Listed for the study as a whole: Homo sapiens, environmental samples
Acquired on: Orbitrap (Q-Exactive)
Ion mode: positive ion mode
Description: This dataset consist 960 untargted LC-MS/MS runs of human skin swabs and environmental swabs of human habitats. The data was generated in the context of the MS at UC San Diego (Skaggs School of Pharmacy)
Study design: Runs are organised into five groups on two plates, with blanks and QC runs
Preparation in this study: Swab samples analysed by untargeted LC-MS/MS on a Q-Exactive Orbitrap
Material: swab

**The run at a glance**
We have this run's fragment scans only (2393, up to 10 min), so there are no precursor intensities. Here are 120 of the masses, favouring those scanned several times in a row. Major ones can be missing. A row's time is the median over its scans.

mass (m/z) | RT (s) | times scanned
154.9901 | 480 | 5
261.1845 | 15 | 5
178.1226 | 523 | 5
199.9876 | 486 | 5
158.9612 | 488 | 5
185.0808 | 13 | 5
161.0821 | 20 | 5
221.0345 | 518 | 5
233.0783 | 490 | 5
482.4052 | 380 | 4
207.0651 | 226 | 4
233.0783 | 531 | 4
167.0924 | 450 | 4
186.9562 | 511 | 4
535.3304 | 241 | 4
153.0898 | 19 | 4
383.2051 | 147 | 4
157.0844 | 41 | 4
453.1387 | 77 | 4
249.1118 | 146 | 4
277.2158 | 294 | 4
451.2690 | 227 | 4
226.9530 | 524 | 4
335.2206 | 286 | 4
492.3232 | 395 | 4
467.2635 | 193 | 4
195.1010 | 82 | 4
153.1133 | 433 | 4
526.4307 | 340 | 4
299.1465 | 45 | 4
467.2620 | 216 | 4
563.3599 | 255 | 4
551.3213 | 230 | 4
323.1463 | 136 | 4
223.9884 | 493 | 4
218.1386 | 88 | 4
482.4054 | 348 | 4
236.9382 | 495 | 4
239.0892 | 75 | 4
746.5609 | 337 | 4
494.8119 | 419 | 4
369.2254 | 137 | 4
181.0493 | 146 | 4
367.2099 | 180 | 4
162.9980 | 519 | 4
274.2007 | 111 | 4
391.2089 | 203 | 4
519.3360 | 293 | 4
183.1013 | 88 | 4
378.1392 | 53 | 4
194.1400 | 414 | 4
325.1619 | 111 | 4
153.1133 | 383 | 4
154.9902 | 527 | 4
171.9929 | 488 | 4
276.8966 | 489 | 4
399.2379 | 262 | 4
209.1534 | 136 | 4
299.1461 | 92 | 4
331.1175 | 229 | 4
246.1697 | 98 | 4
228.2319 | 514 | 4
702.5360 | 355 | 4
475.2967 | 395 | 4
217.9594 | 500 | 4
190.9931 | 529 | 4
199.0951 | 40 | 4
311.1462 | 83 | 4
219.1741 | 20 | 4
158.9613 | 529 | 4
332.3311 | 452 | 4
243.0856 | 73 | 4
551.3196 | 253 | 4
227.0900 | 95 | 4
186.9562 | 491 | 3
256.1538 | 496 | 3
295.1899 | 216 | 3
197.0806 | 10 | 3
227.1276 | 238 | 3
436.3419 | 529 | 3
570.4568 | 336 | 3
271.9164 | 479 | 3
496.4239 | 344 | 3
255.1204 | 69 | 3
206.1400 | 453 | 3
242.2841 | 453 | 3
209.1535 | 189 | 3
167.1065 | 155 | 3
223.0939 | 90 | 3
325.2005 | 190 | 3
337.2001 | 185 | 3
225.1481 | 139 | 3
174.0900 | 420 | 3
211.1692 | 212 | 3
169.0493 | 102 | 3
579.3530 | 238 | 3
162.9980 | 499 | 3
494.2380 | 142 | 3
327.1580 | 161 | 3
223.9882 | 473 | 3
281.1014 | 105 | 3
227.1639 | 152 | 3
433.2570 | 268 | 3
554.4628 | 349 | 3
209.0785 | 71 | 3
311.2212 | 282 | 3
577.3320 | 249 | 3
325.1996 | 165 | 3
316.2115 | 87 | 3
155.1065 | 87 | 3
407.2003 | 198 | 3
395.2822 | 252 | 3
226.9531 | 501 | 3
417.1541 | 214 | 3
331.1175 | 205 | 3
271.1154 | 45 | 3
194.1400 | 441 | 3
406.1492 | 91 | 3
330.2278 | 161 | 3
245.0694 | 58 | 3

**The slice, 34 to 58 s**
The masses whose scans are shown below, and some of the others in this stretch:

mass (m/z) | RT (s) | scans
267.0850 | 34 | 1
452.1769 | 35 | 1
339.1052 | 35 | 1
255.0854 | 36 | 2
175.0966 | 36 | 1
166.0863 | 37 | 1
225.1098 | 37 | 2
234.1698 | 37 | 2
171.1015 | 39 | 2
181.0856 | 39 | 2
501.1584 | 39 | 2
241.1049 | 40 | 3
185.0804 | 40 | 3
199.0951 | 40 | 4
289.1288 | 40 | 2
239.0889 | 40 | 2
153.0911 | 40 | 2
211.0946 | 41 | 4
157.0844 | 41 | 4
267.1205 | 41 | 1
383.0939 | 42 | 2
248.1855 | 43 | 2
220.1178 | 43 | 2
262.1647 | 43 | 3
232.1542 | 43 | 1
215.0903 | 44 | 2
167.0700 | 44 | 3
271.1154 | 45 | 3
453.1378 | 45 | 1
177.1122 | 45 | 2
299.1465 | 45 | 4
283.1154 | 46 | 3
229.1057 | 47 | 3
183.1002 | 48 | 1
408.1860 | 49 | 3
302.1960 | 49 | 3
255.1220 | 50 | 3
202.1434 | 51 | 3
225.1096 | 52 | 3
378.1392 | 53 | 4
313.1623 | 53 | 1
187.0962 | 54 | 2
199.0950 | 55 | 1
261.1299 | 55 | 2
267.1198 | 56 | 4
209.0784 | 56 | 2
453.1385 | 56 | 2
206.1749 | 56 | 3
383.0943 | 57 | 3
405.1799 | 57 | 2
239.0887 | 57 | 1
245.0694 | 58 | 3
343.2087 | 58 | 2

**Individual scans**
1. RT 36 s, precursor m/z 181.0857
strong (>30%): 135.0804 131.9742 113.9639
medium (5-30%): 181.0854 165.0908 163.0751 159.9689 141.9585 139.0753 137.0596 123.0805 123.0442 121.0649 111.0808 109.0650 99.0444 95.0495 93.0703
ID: Best ion formula, uncertain: C10H13O3+. Confidence 0.67.

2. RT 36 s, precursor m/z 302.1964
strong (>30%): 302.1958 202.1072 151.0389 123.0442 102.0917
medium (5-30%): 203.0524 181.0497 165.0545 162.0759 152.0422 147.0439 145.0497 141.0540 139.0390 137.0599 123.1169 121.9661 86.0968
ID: [M+H]+ of C15H27NO5; best candidate, uncertain: CC1(C)CC(OC(=O)CCC(=O)O)CC(C)(C)N1CCO. This scan alone may not settle the call. Confidence 0.65.
Candidates for C15H27NO5 [M+H]+, with the chance of each:
- CC1(C)CC(OC(=O)CCC(=O)O)CC(C)(C)N1CCO, p=65%
- other, p=35%

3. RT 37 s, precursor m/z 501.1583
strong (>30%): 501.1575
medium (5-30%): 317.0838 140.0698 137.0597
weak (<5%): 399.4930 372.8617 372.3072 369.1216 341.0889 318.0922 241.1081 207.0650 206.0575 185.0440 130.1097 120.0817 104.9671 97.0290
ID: [M+Na]+ of C20H30O13; a weak lead is COc1cc(OC)c(OC2OC(COC3OCC(O)(CO)C3O)C(O)C(O)C2O)c(OC)c1 or something close to it. Confidence 0.51.

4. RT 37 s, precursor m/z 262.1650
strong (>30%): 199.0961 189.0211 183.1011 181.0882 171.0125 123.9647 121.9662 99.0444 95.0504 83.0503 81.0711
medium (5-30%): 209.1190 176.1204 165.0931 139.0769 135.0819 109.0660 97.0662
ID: Best ion formula, uncertain: C12H24NO5+. This scan alone may not settle the call.

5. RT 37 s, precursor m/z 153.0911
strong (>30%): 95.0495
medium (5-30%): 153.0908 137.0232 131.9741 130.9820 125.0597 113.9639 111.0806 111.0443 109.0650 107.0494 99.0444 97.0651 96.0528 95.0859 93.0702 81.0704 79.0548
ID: Ion C9H13O2+, likely [M+H]+ of C9H12O2; structure open. Confidence 0.70.

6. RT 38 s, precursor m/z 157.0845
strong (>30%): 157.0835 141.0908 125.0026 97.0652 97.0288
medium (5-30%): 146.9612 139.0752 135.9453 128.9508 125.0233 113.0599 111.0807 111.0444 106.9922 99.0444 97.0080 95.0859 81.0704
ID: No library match. No confident formula. Mass differences fit H2O to 139.0752. Fragments with one fitting formula: 113.0599 C6H9O2+, 111.0807 C7H11O+, 99.0444 C5H7O2+, 97.0652 C6H9O+, 97.0288 C5H5O2+.

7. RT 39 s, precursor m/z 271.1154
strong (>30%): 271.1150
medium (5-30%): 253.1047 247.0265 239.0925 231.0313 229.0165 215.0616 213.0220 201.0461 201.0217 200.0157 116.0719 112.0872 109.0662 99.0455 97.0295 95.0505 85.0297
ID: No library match. No confident formula. Mass differences fit H2O to 253.1047.

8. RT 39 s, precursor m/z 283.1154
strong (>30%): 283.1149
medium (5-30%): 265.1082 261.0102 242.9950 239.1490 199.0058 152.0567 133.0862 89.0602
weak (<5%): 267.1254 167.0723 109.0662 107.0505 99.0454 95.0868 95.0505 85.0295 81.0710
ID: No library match. No confident formula. Fragments with one fitting formula: 89.0602 C4H9O2+. Often a marker: 89.0602 (polyethylene glycol unit); isomers are possible.

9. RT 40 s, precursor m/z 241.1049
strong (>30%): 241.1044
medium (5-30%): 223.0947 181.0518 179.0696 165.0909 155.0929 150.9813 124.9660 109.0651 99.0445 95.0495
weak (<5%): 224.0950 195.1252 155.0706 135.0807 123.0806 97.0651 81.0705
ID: Best ion formula, uncertain: C10H18NaO5+. This ion alone may not settle the call.

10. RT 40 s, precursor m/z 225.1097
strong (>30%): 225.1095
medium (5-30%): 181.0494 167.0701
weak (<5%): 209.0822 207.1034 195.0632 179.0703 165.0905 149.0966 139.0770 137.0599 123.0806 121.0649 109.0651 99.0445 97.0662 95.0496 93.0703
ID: Fragments: 109.0651 C7H9O+, 95.0496 C6H7O+. Ion C10H18NaO4+, likely [M+Na]+ of C10H18O4; structure open.

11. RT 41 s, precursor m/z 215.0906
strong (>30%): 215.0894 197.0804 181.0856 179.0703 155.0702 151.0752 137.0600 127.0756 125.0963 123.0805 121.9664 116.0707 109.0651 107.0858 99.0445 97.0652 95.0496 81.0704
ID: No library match. No confident formula. Mass differences fit H2O to 197.0804, 2 H2O to 179.0703, C2H4O2 to 155.0702, CH2O2 + H2O to 151.0752. Fragments with one fitting formula: 109.0651 C7H9O+, 107.0858 C8H11+, 99.0445 C5H7O2+, 95.0496 C6H7O+, 81.0704 C6H9+.

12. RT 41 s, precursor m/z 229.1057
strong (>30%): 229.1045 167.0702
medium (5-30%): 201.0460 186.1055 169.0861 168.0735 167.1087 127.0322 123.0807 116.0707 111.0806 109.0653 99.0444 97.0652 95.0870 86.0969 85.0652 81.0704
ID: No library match. No confident formula. Mass differences fit C2H4O2 to 169.0861. Fragments with one fitting formula: 109.0653 C7H9O+, 99.0444 C5H7O2+, 97.0652 C6H9O+, 86.0969 C5H12N+, 81.0704 C6H9+. Often a marker: 86.0969 (leucine or isoleucine immonium); isomers are possible.

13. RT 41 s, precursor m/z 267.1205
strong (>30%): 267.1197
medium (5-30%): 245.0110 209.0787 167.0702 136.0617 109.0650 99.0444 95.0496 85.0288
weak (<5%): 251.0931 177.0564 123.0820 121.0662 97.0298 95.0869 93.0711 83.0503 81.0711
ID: Best ion formula, uncertain: C12H20NaO5+. This scan alone may not settle the call.

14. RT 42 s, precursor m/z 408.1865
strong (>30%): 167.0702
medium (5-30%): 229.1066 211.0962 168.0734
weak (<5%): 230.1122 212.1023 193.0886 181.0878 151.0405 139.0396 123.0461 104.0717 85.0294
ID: [M+NH4]+ of C17H26O10; a weak lead is COc1cc(CC(O)CO)cc(OC)c1OC1OC(CO)C(O)C(O)C1O or something close to it. Confidence 0.53.

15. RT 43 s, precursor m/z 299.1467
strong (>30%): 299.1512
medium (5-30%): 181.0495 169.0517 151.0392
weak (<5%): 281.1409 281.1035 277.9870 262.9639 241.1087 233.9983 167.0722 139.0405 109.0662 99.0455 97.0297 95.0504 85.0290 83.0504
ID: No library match. No confident formula. Fragments with one fitting formula: 85.0290 C4H5O2+.

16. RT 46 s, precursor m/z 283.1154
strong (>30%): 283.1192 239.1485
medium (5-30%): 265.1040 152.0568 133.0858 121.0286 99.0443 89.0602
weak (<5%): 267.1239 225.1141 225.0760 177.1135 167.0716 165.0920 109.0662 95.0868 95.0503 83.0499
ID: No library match. No confident formula. Mass differences fit H2O to 265.1040. Fragments with one fitting formula: 99.0443 C5H7O2+, 89.0602 C4H9O2+, 83.0499 C5H7O+. Often a marker: 89.0602 (polyethylene glycol unit); isomers are possible.

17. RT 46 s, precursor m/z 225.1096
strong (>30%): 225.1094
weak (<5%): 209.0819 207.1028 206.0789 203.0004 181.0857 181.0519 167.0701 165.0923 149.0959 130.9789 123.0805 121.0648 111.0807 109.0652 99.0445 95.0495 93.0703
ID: Ion C10H18NaO4+, likely [M+Na]+ of C10H18O4; structure open.

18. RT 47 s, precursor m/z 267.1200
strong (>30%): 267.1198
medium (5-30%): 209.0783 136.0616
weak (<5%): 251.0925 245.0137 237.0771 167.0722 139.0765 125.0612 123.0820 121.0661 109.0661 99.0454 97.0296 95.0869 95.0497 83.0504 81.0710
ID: Best ion formula, uncertain: C12H20NaO5+. This scan alone may not settle the call.

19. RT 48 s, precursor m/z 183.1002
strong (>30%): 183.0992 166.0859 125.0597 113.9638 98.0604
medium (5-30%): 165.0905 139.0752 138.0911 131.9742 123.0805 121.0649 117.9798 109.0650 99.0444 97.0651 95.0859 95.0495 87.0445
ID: Composition C6H11N6O+; not identified further. Possibly formed in the source.

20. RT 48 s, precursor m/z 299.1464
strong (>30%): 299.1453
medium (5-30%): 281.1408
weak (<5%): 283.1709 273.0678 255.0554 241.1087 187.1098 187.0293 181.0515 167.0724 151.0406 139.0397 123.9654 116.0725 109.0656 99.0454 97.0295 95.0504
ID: Best ion formula, uncertain: C13H24NaO6+. This scan alone may not settle the call.

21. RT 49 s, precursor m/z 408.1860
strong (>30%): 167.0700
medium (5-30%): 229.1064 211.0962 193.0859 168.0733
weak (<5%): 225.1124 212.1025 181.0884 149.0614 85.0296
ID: [M+NH4]+ of C17H26O10; a weak lead is COc1cc(CC(O)CO)cc(OC)c1OC1OC(CO)C(O)C(O)C1O or something close to it. Confidence 0.53.

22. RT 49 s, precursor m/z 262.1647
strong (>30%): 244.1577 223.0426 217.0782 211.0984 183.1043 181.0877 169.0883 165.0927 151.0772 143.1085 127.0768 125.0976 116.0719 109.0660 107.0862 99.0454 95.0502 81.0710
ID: Ion C12H24NO5+, likely [M+NH4]+ of C12H20O5; structure open.

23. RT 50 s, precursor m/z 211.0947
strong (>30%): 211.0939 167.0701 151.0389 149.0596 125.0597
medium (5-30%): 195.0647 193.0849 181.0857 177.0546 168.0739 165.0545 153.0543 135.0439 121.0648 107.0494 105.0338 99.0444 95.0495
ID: Best ion formula, uncertain: C9H16NaO4+. This scan alone may not settle the call.

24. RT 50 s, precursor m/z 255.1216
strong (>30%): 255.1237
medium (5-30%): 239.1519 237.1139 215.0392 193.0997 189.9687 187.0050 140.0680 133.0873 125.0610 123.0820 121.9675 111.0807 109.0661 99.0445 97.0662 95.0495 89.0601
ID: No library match. No confident formula. Fragments with one fitting formula: 111.0807 C7H11O+, 99.0445 C5H7O2+, 95.0495 C6H7O+, 89.0601 C4H9O2+. Often a marker: 89.0601 (polyethylene glycol unit); isomers are possible.

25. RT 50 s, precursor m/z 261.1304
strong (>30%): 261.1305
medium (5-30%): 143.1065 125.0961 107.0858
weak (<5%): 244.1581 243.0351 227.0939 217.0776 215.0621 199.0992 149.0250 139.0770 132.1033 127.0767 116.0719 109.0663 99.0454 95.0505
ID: Best ion formula, uncertain: C10H22NaO6+. This ion alone may not settle the call.

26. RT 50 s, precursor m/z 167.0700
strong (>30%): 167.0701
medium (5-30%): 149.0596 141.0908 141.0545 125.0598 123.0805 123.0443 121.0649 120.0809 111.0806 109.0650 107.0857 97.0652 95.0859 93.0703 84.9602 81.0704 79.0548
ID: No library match. No confident formula. Mass differences fit H2O to 149.0596, C2H2O to 125.0598, CH2O2 to 121.0649, C3H2O3 to 81.0704. Fragments with one fitting formula: 125.0598 C7H9O2+, 121.0649 C8H9O+, 109.0650 C7H9O+, 107.0857 C8H11+, 81.0704 C6H9+.

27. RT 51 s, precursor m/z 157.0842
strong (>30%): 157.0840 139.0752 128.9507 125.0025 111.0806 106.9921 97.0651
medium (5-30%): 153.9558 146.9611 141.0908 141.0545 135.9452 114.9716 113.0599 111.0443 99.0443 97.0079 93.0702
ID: Best ion formula, uncertain: C6H14NaO3+. The call may need more than this one scan. Much of the strong signal is not assigned to this ion.

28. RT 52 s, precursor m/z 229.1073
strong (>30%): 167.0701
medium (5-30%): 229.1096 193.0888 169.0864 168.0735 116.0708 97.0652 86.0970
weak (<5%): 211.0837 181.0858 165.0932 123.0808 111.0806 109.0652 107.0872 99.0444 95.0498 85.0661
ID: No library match. No confident formula. Fragments with one fitting formula: 97.0652 C6H9O+, 86.0970 C5H12N+.

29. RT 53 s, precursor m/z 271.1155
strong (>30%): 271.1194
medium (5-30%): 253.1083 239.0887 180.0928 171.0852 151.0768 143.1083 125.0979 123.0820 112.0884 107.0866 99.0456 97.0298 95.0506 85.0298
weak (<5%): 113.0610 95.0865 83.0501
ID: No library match. No confident formula. Mass differences fit CH4O to 239.0887.

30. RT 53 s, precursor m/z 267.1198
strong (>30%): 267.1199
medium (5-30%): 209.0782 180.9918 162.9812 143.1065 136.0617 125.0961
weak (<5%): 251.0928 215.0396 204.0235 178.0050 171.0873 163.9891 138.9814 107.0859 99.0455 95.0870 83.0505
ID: Ion C12H20NaO5+, likely [M+Na]+ of C12H20O5; structure open.

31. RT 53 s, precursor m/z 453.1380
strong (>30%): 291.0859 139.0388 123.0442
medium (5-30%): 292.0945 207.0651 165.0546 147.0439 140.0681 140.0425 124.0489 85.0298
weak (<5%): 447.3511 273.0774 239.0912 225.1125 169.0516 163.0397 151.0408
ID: [M+H]+ of C21H24O11; a weak lead is Catechin 7-O-glucopyranoside, OCC1OC(Oc2cc(O)c3c(c2)OC(c2ccc(O)c(O)c2)C(O)C3)C(O)C(O)C1O or something close to it. Confidence 0.50.

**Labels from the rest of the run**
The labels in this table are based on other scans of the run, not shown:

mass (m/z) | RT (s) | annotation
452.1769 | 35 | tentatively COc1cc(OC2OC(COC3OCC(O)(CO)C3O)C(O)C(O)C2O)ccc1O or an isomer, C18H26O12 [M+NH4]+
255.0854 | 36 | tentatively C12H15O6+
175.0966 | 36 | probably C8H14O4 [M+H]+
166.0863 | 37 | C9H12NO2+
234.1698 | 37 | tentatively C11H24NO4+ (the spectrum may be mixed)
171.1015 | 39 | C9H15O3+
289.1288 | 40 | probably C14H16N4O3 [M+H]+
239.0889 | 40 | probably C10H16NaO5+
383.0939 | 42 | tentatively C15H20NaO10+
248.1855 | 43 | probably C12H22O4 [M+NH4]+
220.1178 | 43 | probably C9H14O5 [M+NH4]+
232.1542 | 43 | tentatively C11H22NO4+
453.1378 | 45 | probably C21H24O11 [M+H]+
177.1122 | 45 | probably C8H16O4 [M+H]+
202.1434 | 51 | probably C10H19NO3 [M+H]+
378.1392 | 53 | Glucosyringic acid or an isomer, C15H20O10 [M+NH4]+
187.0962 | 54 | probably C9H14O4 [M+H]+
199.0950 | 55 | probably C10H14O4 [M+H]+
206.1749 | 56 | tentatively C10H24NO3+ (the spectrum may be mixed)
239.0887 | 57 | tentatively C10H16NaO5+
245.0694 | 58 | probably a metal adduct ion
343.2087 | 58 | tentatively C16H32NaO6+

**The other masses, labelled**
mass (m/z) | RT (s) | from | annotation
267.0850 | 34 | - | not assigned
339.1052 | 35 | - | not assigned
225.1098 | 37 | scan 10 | probably C10H18O4 [M+Na]+
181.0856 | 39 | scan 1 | tentatively C10H13O3+
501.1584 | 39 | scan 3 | tentatively COc1cc(OC)c(OC2OC(COC3OCC(O)(CO)C3O)C(O)C(O)C2O)c(OC)c1 or an isomer, C20H30O13 [M+Na]+
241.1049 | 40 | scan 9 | tentatively C10H18NaO5+
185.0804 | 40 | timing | probably [M+H-H2O]+ of the molecule that gives 220.1178 (C9H14O5)
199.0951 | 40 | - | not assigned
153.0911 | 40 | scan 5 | probably C9H12O2 [M+H]+
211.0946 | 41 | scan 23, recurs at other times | tentatively C9H16NaO4+ (perhaps background, or a peak's tail)
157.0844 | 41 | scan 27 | tentatively C6H14NaO3+ (the spectrum may be mixed)
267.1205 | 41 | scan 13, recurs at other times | tentatively C12H20NaO5+ (perhaps background, or a peak's tail)
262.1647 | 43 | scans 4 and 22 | probably C12H20O5 [M+NH4]+
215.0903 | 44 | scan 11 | not assigned
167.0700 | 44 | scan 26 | not assigned
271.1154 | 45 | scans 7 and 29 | not assigned
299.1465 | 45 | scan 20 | tentatively C13H24NaO6+
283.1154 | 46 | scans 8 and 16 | not assigned
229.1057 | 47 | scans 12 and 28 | not assigned
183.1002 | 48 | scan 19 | probably C6H11N6O+
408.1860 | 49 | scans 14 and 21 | tentatively COc1cc(CC(O)CO)cc(OC)c1OC1OC(CO)C(O)C(O)C1O or an isomer, C17H26O10 [M+NH4]+
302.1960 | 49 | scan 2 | tentatively CC1(C)CC(OC(=O)CCC(=O)O)CC(C)(C)N1CCO, C15H27NO5 [M+H]+, usually a lab contaminant
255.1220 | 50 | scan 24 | not assigned
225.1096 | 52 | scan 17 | probably C10H18O4 [M+Na]+
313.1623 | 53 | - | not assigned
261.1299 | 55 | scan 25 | tentatively C10H22NaO6+
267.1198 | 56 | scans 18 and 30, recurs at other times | probably C12H20O5 [M+Na]+ (perhaps background, or a peak's tail)
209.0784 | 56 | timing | probably [M+Na]+ of the molecule that gives 187.0962 (C9H14O4)
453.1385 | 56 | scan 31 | tentatively Catechin 7-O-glucopyranoside or an isomer, C21H24O11 [M+H]+
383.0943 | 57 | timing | probably [M+Na]+ of the molecule that gives 378.1392 (Glucosyringic acid or an isomer)
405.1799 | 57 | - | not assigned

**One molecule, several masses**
- At 43 s, 2 masses probably come from one molecule, C9H14O5: 220.1178 [M+NH4]+ and 185.0804 [M+H-H2O]+.
- At 53 s, 2 masses probably come from one molecule, Glucosyringic acid or an isomer (C15H20O10): 378.1392 [M+NH4]+ and 383.0943 [M+Na]+.
- At 54 s, 2 masses probably come from one molecule, C9H14O4: 187.0962 [M+H]+ and 209.0784 [M+Na]+.